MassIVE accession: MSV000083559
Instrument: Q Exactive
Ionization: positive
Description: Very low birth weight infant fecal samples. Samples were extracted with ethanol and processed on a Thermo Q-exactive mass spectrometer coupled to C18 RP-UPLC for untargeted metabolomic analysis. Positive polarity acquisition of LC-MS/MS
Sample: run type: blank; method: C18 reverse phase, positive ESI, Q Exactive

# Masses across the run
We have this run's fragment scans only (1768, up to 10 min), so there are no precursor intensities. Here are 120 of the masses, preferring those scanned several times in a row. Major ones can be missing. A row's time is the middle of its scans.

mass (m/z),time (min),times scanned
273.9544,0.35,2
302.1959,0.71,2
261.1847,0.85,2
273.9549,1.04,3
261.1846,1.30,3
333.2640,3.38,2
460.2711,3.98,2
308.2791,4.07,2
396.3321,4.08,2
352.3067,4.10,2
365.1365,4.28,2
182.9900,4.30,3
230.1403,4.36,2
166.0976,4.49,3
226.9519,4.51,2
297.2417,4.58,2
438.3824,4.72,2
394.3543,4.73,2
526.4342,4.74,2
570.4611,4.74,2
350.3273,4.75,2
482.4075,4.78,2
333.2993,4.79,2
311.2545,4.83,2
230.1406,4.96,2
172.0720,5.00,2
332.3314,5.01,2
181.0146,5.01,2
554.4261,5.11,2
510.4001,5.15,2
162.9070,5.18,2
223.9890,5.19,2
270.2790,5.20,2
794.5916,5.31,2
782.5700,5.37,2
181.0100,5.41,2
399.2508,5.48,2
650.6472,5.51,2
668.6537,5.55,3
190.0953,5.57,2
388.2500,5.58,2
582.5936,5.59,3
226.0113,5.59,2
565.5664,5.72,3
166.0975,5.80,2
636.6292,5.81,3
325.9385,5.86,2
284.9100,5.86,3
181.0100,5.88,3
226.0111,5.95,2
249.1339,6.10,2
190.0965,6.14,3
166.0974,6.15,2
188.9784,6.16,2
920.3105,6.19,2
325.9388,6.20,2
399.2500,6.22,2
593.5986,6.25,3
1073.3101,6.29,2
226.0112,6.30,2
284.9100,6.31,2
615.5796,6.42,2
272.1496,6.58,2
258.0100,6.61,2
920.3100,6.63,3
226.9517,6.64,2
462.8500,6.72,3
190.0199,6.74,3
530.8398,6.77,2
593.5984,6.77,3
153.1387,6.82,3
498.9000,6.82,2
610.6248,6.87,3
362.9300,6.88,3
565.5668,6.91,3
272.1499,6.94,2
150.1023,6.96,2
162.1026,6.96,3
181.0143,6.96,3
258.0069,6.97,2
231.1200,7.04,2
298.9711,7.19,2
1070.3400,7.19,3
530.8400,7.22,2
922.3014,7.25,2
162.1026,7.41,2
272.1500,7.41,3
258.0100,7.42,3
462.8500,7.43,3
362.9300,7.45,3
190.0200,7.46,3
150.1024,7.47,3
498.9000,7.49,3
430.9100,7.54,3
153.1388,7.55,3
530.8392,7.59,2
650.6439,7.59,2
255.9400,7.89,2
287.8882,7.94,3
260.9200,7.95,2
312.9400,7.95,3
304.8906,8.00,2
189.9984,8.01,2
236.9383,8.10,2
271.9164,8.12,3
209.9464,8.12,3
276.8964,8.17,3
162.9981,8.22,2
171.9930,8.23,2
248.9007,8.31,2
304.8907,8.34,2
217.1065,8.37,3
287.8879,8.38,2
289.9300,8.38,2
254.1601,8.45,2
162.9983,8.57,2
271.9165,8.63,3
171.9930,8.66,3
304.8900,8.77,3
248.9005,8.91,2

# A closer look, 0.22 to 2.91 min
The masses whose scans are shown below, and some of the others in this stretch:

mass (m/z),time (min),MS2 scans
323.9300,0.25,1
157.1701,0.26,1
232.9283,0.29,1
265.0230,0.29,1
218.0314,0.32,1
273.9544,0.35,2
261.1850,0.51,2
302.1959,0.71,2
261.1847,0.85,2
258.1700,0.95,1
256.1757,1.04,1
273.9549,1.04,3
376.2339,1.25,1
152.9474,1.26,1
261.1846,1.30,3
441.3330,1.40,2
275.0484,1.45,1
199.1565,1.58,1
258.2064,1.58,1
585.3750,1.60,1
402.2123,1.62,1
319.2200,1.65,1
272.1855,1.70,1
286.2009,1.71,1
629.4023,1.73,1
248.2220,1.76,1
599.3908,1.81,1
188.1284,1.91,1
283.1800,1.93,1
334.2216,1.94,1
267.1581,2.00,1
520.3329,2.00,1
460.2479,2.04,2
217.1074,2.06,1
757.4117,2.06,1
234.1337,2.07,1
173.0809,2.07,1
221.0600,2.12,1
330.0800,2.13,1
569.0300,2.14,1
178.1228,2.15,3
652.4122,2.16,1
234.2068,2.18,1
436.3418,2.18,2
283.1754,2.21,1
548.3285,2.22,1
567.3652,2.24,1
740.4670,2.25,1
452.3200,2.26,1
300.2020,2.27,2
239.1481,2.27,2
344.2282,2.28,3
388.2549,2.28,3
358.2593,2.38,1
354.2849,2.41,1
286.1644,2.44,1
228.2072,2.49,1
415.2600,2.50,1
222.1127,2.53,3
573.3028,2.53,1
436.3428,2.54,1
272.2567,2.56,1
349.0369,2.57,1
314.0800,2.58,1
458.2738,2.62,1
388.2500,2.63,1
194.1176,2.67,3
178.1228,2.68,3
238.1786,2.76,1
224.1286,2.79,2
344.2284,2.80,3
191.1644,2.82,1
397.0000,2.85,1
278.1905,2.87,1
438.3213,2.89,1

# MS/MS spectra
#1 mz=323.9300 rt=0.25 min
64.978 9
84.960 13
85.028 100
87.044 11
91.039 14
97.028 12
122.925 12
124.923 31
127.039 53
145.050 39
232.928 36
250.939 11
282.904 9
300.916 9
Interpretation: Low-mass fragments fit 91.039 C3H7O3+, 87.044 C4H7O2+, 85.028 C4H5O2+.

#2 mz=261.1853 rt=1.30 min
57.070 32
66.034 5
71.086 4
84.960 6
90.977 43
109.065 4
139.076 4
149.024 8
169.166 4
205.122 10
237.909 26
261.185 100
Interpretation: Losses from the precursor: C4H8 to 205.122. Low-mass fragments fit 71.086 C5H11+, 57.070 C4H9+.

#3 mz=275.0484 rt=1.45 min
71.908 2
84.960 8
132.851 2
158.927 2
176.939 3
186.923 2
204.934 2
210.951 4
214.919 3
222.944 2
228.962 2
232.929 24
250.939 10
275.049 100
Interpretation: Ion formula probably C13H11N2O3S+.

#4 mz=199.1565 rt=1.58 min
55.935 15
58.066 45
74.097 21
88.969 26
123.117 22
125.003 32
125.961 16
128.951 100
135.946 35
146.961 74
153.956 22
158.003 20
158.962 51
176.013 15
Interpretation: Low-mass fragments fit 123.117 C9H15+, 74.097 C4H12N+, 58.066 C3H8N+.

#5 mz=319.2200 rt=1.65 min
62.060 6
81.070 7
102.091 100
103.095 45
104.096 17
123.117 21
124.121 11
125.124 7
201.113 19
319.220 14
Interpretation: Low-mass fragments fit 123.117 C9H15+, 81.070 C6H9+, 62.060 C2H8NO+.

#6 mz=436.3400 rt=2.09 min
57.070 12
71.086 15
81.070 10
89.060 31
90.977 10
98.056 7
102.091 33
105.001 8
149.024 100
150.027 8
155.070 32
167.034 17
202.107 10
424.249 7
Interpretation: The ion is C26H46NO4+. Confidence 0.98. Class: Benzene and substituted derivatives.
Peak formulas, by exact mass: 57.070 C4H9+; 71.086 C5H11+; 81.070 C6H9+; 149.024 C8H5O3+; 155.070 C8H11O3+; 167.034 C8H7O4+; 202.107 C9H16NO4+

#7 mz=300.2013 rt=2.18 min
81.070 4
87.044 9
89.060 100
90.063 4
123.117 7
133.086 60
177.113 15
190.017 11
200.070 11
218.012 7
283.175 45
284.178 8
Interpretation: [M+NH4]+ of C12H26O7: Hexaethylene glycol, OCCOCCOCCOCCOCCOCCO. Confidence 0.91.
Peak formulas, by exact mass: 87.044 C4H7O2+; 89.060 C4H9O2+; 123.117 C9H15+; 133.086 C6H13O3+; 283.175 C12H27O7+ loss of NH3
Chance of each structure for C12H26O7 [M+NH4]+: Hexaethylene glycol, OCCOCCOCCOCCOCCOCCO (0.91); not listed (0.09)

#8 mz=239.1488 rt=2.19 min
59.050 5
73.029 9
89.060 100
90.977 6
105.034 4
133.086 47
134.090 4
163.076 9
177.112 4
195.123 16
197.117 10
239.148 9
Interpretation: The ion is C10H23O6+. May be an in-source fragment. Confidence 1.00.
Peak formulas, by exact mass: 59.050 C3H7O+; 73.029 C3H5O2+; 89.060 C4H9O2+; 133.086 C6H13O3+; 195.123 C8H19O5+ loss of C2H4O; 239.148 C10H23O6+ (precursor)

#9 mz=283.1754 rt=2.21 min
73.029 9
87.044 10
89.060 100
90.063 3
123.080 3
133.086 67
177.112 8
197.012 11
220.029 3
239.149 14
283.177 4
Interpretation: Level 2: Hexaethylene glycol | C12H26O7 | [M+H]+ | OCCOCCOCCOCCOCCOCCO. Belongs to Organic oxygen compounds / Organooxygen compounds.
Peak formulas, by exact mass: 87.044 C4H7O2+; 89.060 C4H9O2+; 133.086 C6H13O3+; 177.112 C8H17O4+; 239.149 C10H23O6+ loss of C2H4O; 283.177 C12H27O7+ (precursor)

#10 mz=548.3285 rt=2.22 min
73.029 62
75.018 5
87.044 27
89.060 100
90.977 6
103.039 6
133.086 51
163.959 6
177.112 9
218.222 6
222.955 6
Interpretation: Ion C23H50NO13+, likely [M+NH4]+ of C23H46O13; structure open. Confidence 0.82.
Peak formulas, by exact mass: 73.029 C3H5O2+; 87.044 C4H7O2+; 89.060 C4H9O2+; 103.039 C4H7O3+; 133.086 C6H13O3+; 177.112 C8H17O4+
Chance of each structure for C23H46O13 [M+NH4]+: O=C(O)CCOCCOCCOCCOCCOCCOCCOCCOCCOCCOCCO (0.24); COC(=O)COCCOCCOCCOCCOCCOCCOCCOCCOCCOCCO (0.19); not listed (0.57)

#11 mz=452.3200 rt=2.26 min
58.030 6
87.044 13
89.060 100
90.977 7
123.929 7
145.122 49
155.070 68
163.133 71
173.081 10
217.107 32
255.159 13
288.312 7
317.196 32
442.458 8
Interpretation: Tentatively Bis[2-(2-butoxyethoxy)ethyl] hexandioate, CCCCOCCOCCOC(=O)CCCCC(=O)OCCOCCOCCCC (C22H42O8, [M+NH4]+). Confidence 0.68.
Peak formulas, by exact mass: 87.044 C4H7O2+; 89.060 C4H9O2+; 145.122 C8H17O2+; 155.070 C8H11O3+; 163.133 C8H19O3+; 173.081 C8H13O4+; 217.107 C10H17O5+
Chance of each structure for C22H42O8 [M+NH4]+: Bis[2-(2-butoxyethoxy)ethyl] hexandioate, CCCCOCCOCCOC(=O)CCCCC(=O)OCCOCCOCCCC (0.68); bis[2-(2-butoxyethoxy)ethyl] 2-propylpropanedioate, CCCCOCCOCCOC(=O)C(CCC)C(=O)OCCOCCOCCCC (0.03); not listed (0.29)

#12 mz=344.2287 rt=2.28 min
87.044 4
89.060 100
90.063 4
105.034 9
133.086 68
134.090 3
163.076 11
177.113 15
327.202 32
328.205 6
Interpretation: [M+NH4]+ of C14H30O8: heptaethylene glycol, OCCOCCOCCOCCOCCOCCOCCO. Confidence 0.96. Class: Organooxygen compounds.
Peak formulas, by exact mass: 87.044 C4H7O2+; 89.060 C4H9O2+; 105.034 C7H5O+; 133.086 C6H13O3+; 163.076 C10H11O2+; 177.113 C8H17O4+; 327.202 C14H31O8+ loss of NH3
Chance of each structure for C14H30O8 [M+NH4]+: heptaethylene glycol, OCCOCCOCCOCCOCCOCCOCCO (0.96); not listed (0.04)

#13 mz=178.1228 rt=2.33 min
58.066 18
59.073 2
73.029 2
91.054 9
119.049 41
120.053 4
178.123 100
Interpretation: The ion is C11H16NO+. Confidence 1.00. Class: Benzene and substituted derivatives.
Peak formulas, by exact mass: 58.066 C3H8N+; 91.054 C7H7+ loss of C4H9NO; 119.049 C8H7O+ loss of C3H9N; 178.123 C11H16NO+ (precursor)
Chance of each structure for C11H16NO [M]+: (3-formylphenyl)methyl-trimethylazanium, C[N+](C)(C)Cc1cccc(C=O)c1 (0.34); (2-formylphenyl)methyl-trimethylazanium, C[N+](C)(C)Cc1ccccc1C=O (0.27); trimethyl(phenacyl)azanium, C[N+](C)(C)CC(=O)c1ccccc1 (0.16); (4-formylphenyl)methyl-trimethylazanium, C[N+](C)(C)Cc1ccc(C=O)cc1 (0.04); not listed (0.19)

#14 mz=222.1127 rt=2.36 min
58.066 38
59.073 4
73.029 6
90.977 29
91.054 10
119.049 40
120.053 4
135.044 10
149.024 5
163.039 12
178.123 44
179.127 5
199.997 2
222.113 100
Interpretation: The ion is C12H16NO3+. Confidence 1.00.
Peak formulas, by exact mass: 58.066 C3H8N+; 73.029 C3H5O2+; 91.054 C7H7+; 119.049 C8H7O+; 135.044 C8H7O2+ loss of C4H9NO; 149.024 C8H5O3+ loss of C4H11N; 163.039 C9H7O3+ loss of C3H9N; 178.123 C11H16NO+ loss of CO2; 222.113 C12H16NO3+ (precursor)
Chance of each structure for C12H16NO3 [M]+: C[N+](C)(C)CC(=O)c1ccc(C(=O)O)cc1 (in silico) (0.09); C[N+](C)(C)C(C(=O)O)C(=O)c1ccccc1 (in silico) (0.07); not listed (0.84)

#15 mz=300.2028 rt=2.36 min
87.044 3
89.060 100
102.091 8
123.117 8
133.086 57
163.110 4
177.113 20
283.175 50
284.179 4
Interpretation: [M+NH4]+ of C12H26O7: Hexaethylene glycol, OCCOCCOCCOCCOCCOCCO. Confidence 0.92.
Peak formulas, by exact mass: 89.060 C4H9O2+; 123.117 C9H15+; 133.086 C6H13O3+; 283.175 C12H27O7+ loss of NH3
Chance of each structure for C12H26O7 [M+NH4]+: Hexaethylene glycol, OCCOCCOCCOCCOCCOCCO (0.92); not listed (0.08)

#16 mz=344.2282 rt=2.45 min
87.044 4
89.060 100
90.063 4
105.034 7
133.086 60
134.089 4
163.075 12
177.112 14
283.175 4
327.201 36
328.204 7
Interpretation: [M+NH4]+ of C14H30O8: heptaethylene glycol, OCCOCCOCCOCCOCCOCCOCCO. Confidence 0.96.
Peak formulas, by exact mass: 87.044 C4H7O2+; 89.060 C4H9O2+; 105.034 C7H5O+; 133.086 C6H13O3+; 163.075 C10H11O2+; 177.112 C8H17O4+; 283.175 C12H27O7+ loss of C2H7NO; 327.201 C14H31O8+ loss of NH3
Chance of each structure for C14H30O8 [M+NH4]+: heptaethylene glycol, OCCOCCOCCOCCOCCOCCOCCO (0.96); not listed (0.04)

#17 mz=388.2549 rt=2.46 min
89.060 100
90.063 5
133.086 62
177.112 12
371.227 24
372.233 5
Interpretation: [M+NH4]+ of C16H34O9: Octaethylene glycol, OCCOCCOCCOCCOCCOCCOCCOCCO. Confidence 0.90. Class: Organooxygen compounds.
Peak formulas, by exact mass: 89.060 C4H9O2+; 133.086 C6H13O3+; 177.112 C8H17O4+; 371.227 C16H35O9+ loss of NH3
Chance of each structure for C16H34O9 [M+NH4]+: Octaethylene glycol, OCCOCCOCCOCCOCCOCCOCCOCCO (0.90); not listed (0.10)

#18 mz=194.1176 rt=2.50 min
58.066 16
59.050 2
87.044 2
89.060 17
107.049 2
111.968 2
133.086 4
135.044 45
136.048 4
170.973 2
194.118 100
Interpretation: The ion is C11H16NO2+. Confidence 1.00.
Peak formulas, by exact mass: 58.066 C3H8N+; 59.050 C3H7O+; 87.044 C4H7O2+; 135.044 C8H7O2+ loss of C3H9N; 194.118 C11H16NO2+ (precursor)
Chance of each structure for C11H16NO2 [M]+: (4-carboxyphenyl)methyl-trimethylazanium, C[N+](C)(C)Cc1ccc(C(=O)O)cc1 (0.15); not listed (0.85)

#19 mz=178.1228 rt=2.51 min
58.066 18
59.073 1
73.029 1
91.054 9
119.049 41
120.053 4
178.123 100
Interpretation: The ion is C11H16NO+. Confidence 1.00. Class: Benzene and substituted derivatives.
Peak formulas, by exact mass: 58.066 C3H8N+; 91.054 C7H7+ loss of C4H9NO; 119.049 C8H7O+ loss of C3H9N; 178.123 C11H16NO+ (precursor)
Chance of each structure for C11H16NO [M]+: (3-formylphenyl)methyl-trimethylazanium, C[N+](C)(C)Cc1cccc(C=O)c1 (0.18); (2-formylphenyl)methyl-trimethylazanium, C[N+](C)(C)Cc1ccccc1C=O (0.18); trimethyl(phenacyl)azanium, C[N+](C)(C)CC(=O)c1ccccc1 (0.16); (4-formylphenyl)methyl-trimethylazanium, C[N+](C)(C)Cc1ccc(C=O)cc1 (0.04); not listed (0.44)

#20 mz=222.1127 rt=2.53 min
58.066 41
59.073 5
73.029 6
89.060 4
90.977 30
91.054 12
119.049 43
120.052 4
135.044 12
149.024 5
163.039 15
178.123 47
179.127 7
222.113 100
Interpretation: The ion is C12H16NO3+. Confidence 1.00.
Peak formulas, by exact mass: 58.066 C3H8N+; 73.029 C3H5O2+; 91.054 C7H7+; 119.049 C8H7O+; 135.044 C8H7O2+ loss of C4H9NO; 149.024 C8H5O3+ loss of C4H11N; 163.039 C9H7O3+ loss of C3H9N; 178.123 C11H16NO+ loss of CO2; 222.113 C12H16NO3+ (precursor)
Chance of each structure for C12H16NO3 [M]+: C[N+](C)(C)CC(=O)c1ccc(C(=O)O)cc1 (in silico) (0.09); C[N+](C)(C)C(C(=O)O)C(=O)c1ccccc1 (in silico) (0.07); not listed (0.84)

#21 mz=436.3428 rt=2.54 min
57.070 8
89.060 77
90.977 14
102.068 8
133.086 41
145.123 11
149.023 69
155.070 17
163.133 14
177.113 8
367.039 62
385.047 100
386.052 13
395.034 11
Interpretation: Ion C26H46NO4+, likely [M+NH4]+ of C26H42O4; structure open. Confidence 0.81. Class: Benzene and substituted derivatives. A better scan would help confirm this.
Peak formulas, by exact mass: 57.070 C4H9+; 145.123 C8H17O2+; 149.023 C8H5O3+; 155.070 C8H11O3+; 163.133 C8H19O3+
Chance of each structure for C26H42O4 [M+NH4]+: Dinonyl phthalate, CCCCCCCCCOC(=O)c1ccccc1C(=O)OCCCCCCCCC (0.09); Octyl decyl phthalate, CCCCCCCCCCOC(=O)c1ccccc1C(=O)OCCCCCCCC (0.04); 1-O-heptyl 2-O-undecyl benzene-1,2-dicarboxylate, CCCCCCCCCCCOC(=O)c1ccccc1C(=O)OCCCCCCC (0.03); bis(2-ethylheptyl) benzene-1,2-dicarboxylate, CCCCCC(CC)COC(=O)c1ccccc1C(=O)OCC(CC)CCCCC (0.03); not listed (0.81)

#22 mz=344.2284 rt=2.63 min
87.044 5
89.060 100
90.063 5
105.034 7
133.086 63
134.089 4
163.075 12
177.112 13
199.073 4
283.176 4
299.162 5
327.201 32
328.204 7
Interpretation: [M+NH4]+ of C14H30O8: heptaethylene glycol, OCCOCCOCCOCCOCCOCCOCCO. Confidence 0.95. Class: Organooxygen compounds.
Peak formulas, by exact mass: 87.044 C4H7O2+; 89.060 C4H9O2+; 105.034 C7H5O+; 133.086 C6H13O3+; 163.075 C10H11O2+; 177.112 C8H17O4+; 327.201 C14H31O8+ loss of NH3
Chance of each structure for C14H30O8 [M+NH4]+: heptaethylene glycol, OCCOCCOCCOCCOCCOCCOCCO (0.95); not listed (0.05)

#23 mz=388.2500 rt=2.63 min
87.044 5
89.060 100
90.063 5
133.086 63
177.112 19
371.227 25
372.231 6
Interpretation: [M+NH4]+ of C16H34O9: Octaethylene glycol, OCCOCCOCCOCCOCCOCCOCCOCCO. Confidence 0.90. Class: Organooxygen compounds.
Peak formulas, by exact mass: 87.044 C4H7O2+; 89.060 C4H9O2+; 133.086 C6H13O3+; 177.112 C8H17O4+; 371.227 C16H35O9+ loss of NH3
Chance of each structure for C16H34O9 [M+NH4]+: Octaethylene glycol, OCCOCCOCCOCCOCCOCCOCCOCCO (0.90); not listed (0.10)

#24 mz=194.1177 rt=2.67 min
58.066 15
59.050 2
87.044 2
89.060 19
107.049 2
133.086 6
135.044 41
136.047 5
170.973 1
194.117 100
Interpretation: The ion is C11H16NO2+. Confidence 1.00.
Peak formulas, by exact mass: 58.066 C3H8N+; 59.050 C3H7O+; 87.044 C4H7O2+; 107.049 C7H7O+ loss of C4H9NO; 135.044 C8H7O2+ loss of C3H9N; 194.117 C11H16NO2+ (precursor)
Chance of each structure for C11H16NO2 [M]+: (4-carboxyphenyl)methyl-trimethylazanium, C[N+](C)(C)Cc1ccc(C(=O)O)cc1 (0.15); not listed (0.85)

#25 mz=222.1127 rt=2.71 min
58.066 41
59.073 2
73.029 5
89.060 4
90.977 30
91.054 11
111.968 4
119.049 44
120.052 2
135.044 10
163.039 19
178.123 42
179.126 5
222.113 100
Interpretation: The ion is C12H16NO3+. Confidence 1.00.
Peak formulas, by exact mass: 58.066 C3H8N+; 73.029 C3H5O2+; 91.054 C7H7+; 119.049 C8H7O+; 135.044 C8H7O2+ loss of C4H9NO; 163.039 C9H7O3+ loss of C3H9N; 178.123 C11H16NO+ loss of CO2; 222.113 C12H16NO3+ (precursor)
Chance of each structure for C12H16NO3 [M]+: C[N+](C)(C)CC(=O)c1ccc(C(=O)O)cc1 (in silico) (0.09); C[N+](C)(C)C(C(=O)O)C(=O)c1ccccc1 (in silico) (0.07); not listed (0.84)

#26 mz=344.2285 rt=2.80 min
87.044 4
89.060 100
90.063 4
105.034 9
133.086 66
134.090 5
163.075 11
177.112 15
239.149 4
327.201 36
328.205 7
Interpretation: [M+NH4]+ of C14H30O8: heptaethylene glycol, OCCOCCOCCOCCOCCOCCOCCO. Confidence 0.96. Class: Organooxygen compounds.
Peak formulas, by exact mass: 89.060 C4H9O2+; 105.034 C7H5O+; 133.086 C6H13O3+; 163.075 C10H11O2+; 177.112 C8H17O4+; 327.201 C14H31O8+ loss of NH3
Chance of each structure for C14H30O8 [M+NH4]+: heptaethylene glycol, OCCOCCOCCOCCOCCOCCOCCO (0.96); not listed (0.04)

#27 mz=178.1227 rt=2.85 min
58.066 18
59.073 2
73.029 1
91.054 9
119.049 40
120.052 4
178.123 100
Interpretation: The ion is C11H16NO+. Confidence 1.00. Class: Benzene and substituted derivatives.
Peak formulas, by exact mass: 58.066 C3H8N+; 91.054 C7H7+ loss of C4H9NO; 119.049 C8H7O+ loss of C3H9N; 178.123 C11H16NO+ (precursor)
Chance of each structure for C11H16NO [M]+: (3-formylphenyl)methyl-trimethylazanium, C[N+](C)(C)Cc1cccc(C=O)c1 (0.34); (2-formylphenyl)methyl-trimethylazanium, C[N+](C)(C)Cc1ccccc1C=O (0.27); trimethyl(phenacyl)azanium, C[N+](C)(C)CC(=O)c1ccccc1 (0.16); (4-formylphenyl)methyl-trimethylazanium, C[N+](C)(C)Cc1ccc(C=O)cc1 (0.04); not listed (0.19)

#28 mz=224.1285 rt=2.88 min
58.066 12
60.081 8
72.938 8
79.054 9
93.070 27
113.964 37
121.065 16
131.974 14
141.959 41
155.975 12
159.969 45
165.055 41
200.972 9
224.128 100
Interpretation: The ion is C12H18NO3+. A better scan would help confirm this.

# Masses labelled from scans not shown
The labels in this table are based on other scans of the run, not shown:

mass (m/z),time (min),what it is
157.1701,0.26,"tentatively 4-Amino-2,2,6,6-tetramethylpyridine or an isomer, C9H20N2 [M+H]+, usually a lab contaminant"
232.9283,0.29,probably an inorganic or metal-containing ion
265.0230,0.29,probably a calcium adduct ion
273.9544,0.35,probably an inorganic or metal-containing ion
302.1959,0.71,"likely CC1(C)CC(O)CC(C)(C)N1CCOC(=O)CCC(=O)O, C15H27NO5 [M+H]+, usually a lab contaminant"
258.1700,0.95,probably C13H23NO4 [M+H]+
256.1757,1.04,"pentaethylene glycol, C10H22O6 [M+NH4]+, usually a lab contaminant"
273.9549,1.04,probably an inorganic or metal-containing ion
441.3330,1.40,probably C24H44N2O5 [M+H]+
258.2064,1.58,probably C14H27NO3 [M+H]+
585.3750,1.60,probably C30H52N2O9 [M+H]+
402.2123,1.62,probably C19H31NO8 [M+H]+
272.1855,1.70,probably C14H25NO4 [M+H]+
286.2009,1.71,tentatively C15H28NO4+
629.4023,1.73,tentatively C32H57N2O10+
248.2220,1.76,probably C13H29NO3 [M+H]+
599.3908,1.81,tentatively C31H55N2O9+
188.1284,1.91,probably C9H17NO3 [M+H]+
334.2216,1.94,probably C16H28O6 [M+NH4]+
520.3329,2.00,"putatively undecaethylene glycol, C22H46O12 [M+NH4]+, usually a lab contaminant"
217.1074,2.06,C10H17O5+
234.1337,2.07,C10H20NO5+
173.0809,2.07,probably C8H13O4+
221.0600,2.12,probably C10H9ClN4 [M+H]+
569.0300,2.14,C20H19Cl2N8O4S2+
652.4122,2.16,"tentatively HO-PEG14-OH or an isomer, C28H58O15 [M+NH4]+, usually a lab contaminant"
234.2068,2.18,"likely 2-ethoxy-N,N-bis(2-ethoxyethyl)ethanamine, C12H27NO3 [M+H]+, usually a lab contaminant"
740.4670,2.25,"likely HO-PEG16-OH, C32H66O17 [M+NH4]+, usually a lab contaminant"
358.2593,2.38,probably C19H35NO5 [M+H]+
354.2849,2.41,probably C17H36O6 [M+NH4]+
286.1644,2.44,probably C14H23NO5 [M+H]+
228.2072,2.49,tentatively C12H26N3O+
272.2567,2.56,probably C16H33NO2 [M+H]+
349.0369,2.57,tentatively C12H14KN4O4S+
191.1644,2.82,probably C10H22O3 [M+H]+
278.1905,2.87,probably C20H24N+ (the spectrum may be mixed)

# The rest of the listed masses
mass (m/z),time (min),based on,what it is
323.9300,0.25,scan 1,unassigned
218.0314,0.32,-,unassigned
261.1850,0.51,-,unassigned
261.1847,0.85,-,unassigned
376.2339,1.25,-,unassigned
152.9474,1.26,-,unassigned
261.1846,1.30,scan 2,unassigned
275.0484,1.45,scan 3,tentatively C13H11N2O3S+
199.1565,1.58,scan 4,unassigned
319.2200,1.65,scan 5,unassigned
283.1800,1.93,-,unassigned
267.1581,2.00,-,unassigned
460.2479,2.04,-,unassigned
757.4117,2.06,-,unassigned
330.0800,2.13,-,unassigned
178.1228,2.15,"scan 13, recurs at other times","C11H16NO+ (perhaps background, or a peak's tail)"
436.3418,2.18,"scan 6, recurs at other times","C26H46NO4+ (perhaps background, or a peak's tail)"
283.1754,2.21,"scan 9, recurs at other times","putatively Hexaethylene glycol, C12H26O7 [M+H]+, usually a lab contaminant (perhaps background, or a peak's tail)"
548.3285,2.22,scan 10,probably C23H46O13 [M+NH4]+
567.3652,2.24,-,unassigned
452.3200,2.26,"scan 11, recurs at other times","tentatively Bis[2-(2-butoxyethoxy)ethyl] hexandioate, C22H42O8 [M+NH4]+, usually a lab contaminant (perhaps background, or a peak's tail)"
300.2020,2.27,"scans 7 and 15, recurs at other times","Hexaethylene glycol, C12H26O7 [M+NH4]+, usually a lab contaminant (perhaps background, or a peak's tail)"
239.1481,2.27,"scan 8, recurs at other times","C10H23O6+ (perhaps background, or a peak's tail)"
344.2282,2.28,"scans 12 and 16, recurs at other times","heptaethylene glycol, C14H30O8 [M+NH4]+, usually a lab contaminant (perhaps background, or a peak's tail)"
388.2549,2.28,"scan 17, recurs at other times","Octaethylene glycol, C16H34O9 [M+NH4]+, usually a lab contaminant (perhaps background, or a peak's tail)"
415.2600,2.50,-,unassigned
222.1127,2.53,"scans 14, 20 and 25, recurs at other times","C12H16NO3+ (perhaps background, or a peak's tail)"
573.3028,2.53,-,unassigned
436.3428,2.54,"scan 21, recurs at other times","probably C26H42O4 [M+NH4]+ (perhaps background, or a peak's tail)"
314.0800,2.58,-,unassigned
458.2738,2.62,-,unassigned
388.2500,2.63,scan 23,"Octaethylene glycol, C16H34O9 [M+NH4]+, usually a lab contaminant"
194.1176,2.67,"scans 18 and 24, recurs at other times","C11H16NO2+ (perhaps background, or a peak's tail)"
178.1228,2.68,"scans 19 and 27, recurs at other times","C11H16NO+ (perhaps background, or a peak's tail)"
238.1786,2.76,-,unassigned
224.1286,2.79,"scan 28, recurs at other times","probably C12H18NO3+ (perhaps background, or a peak's tail)"
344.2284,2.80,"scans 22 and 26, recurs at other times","heptaethylene glycol, C14H30O8 [M+NH4]+, usually a lab contaminant (perhaps background, or a peak's tail)"
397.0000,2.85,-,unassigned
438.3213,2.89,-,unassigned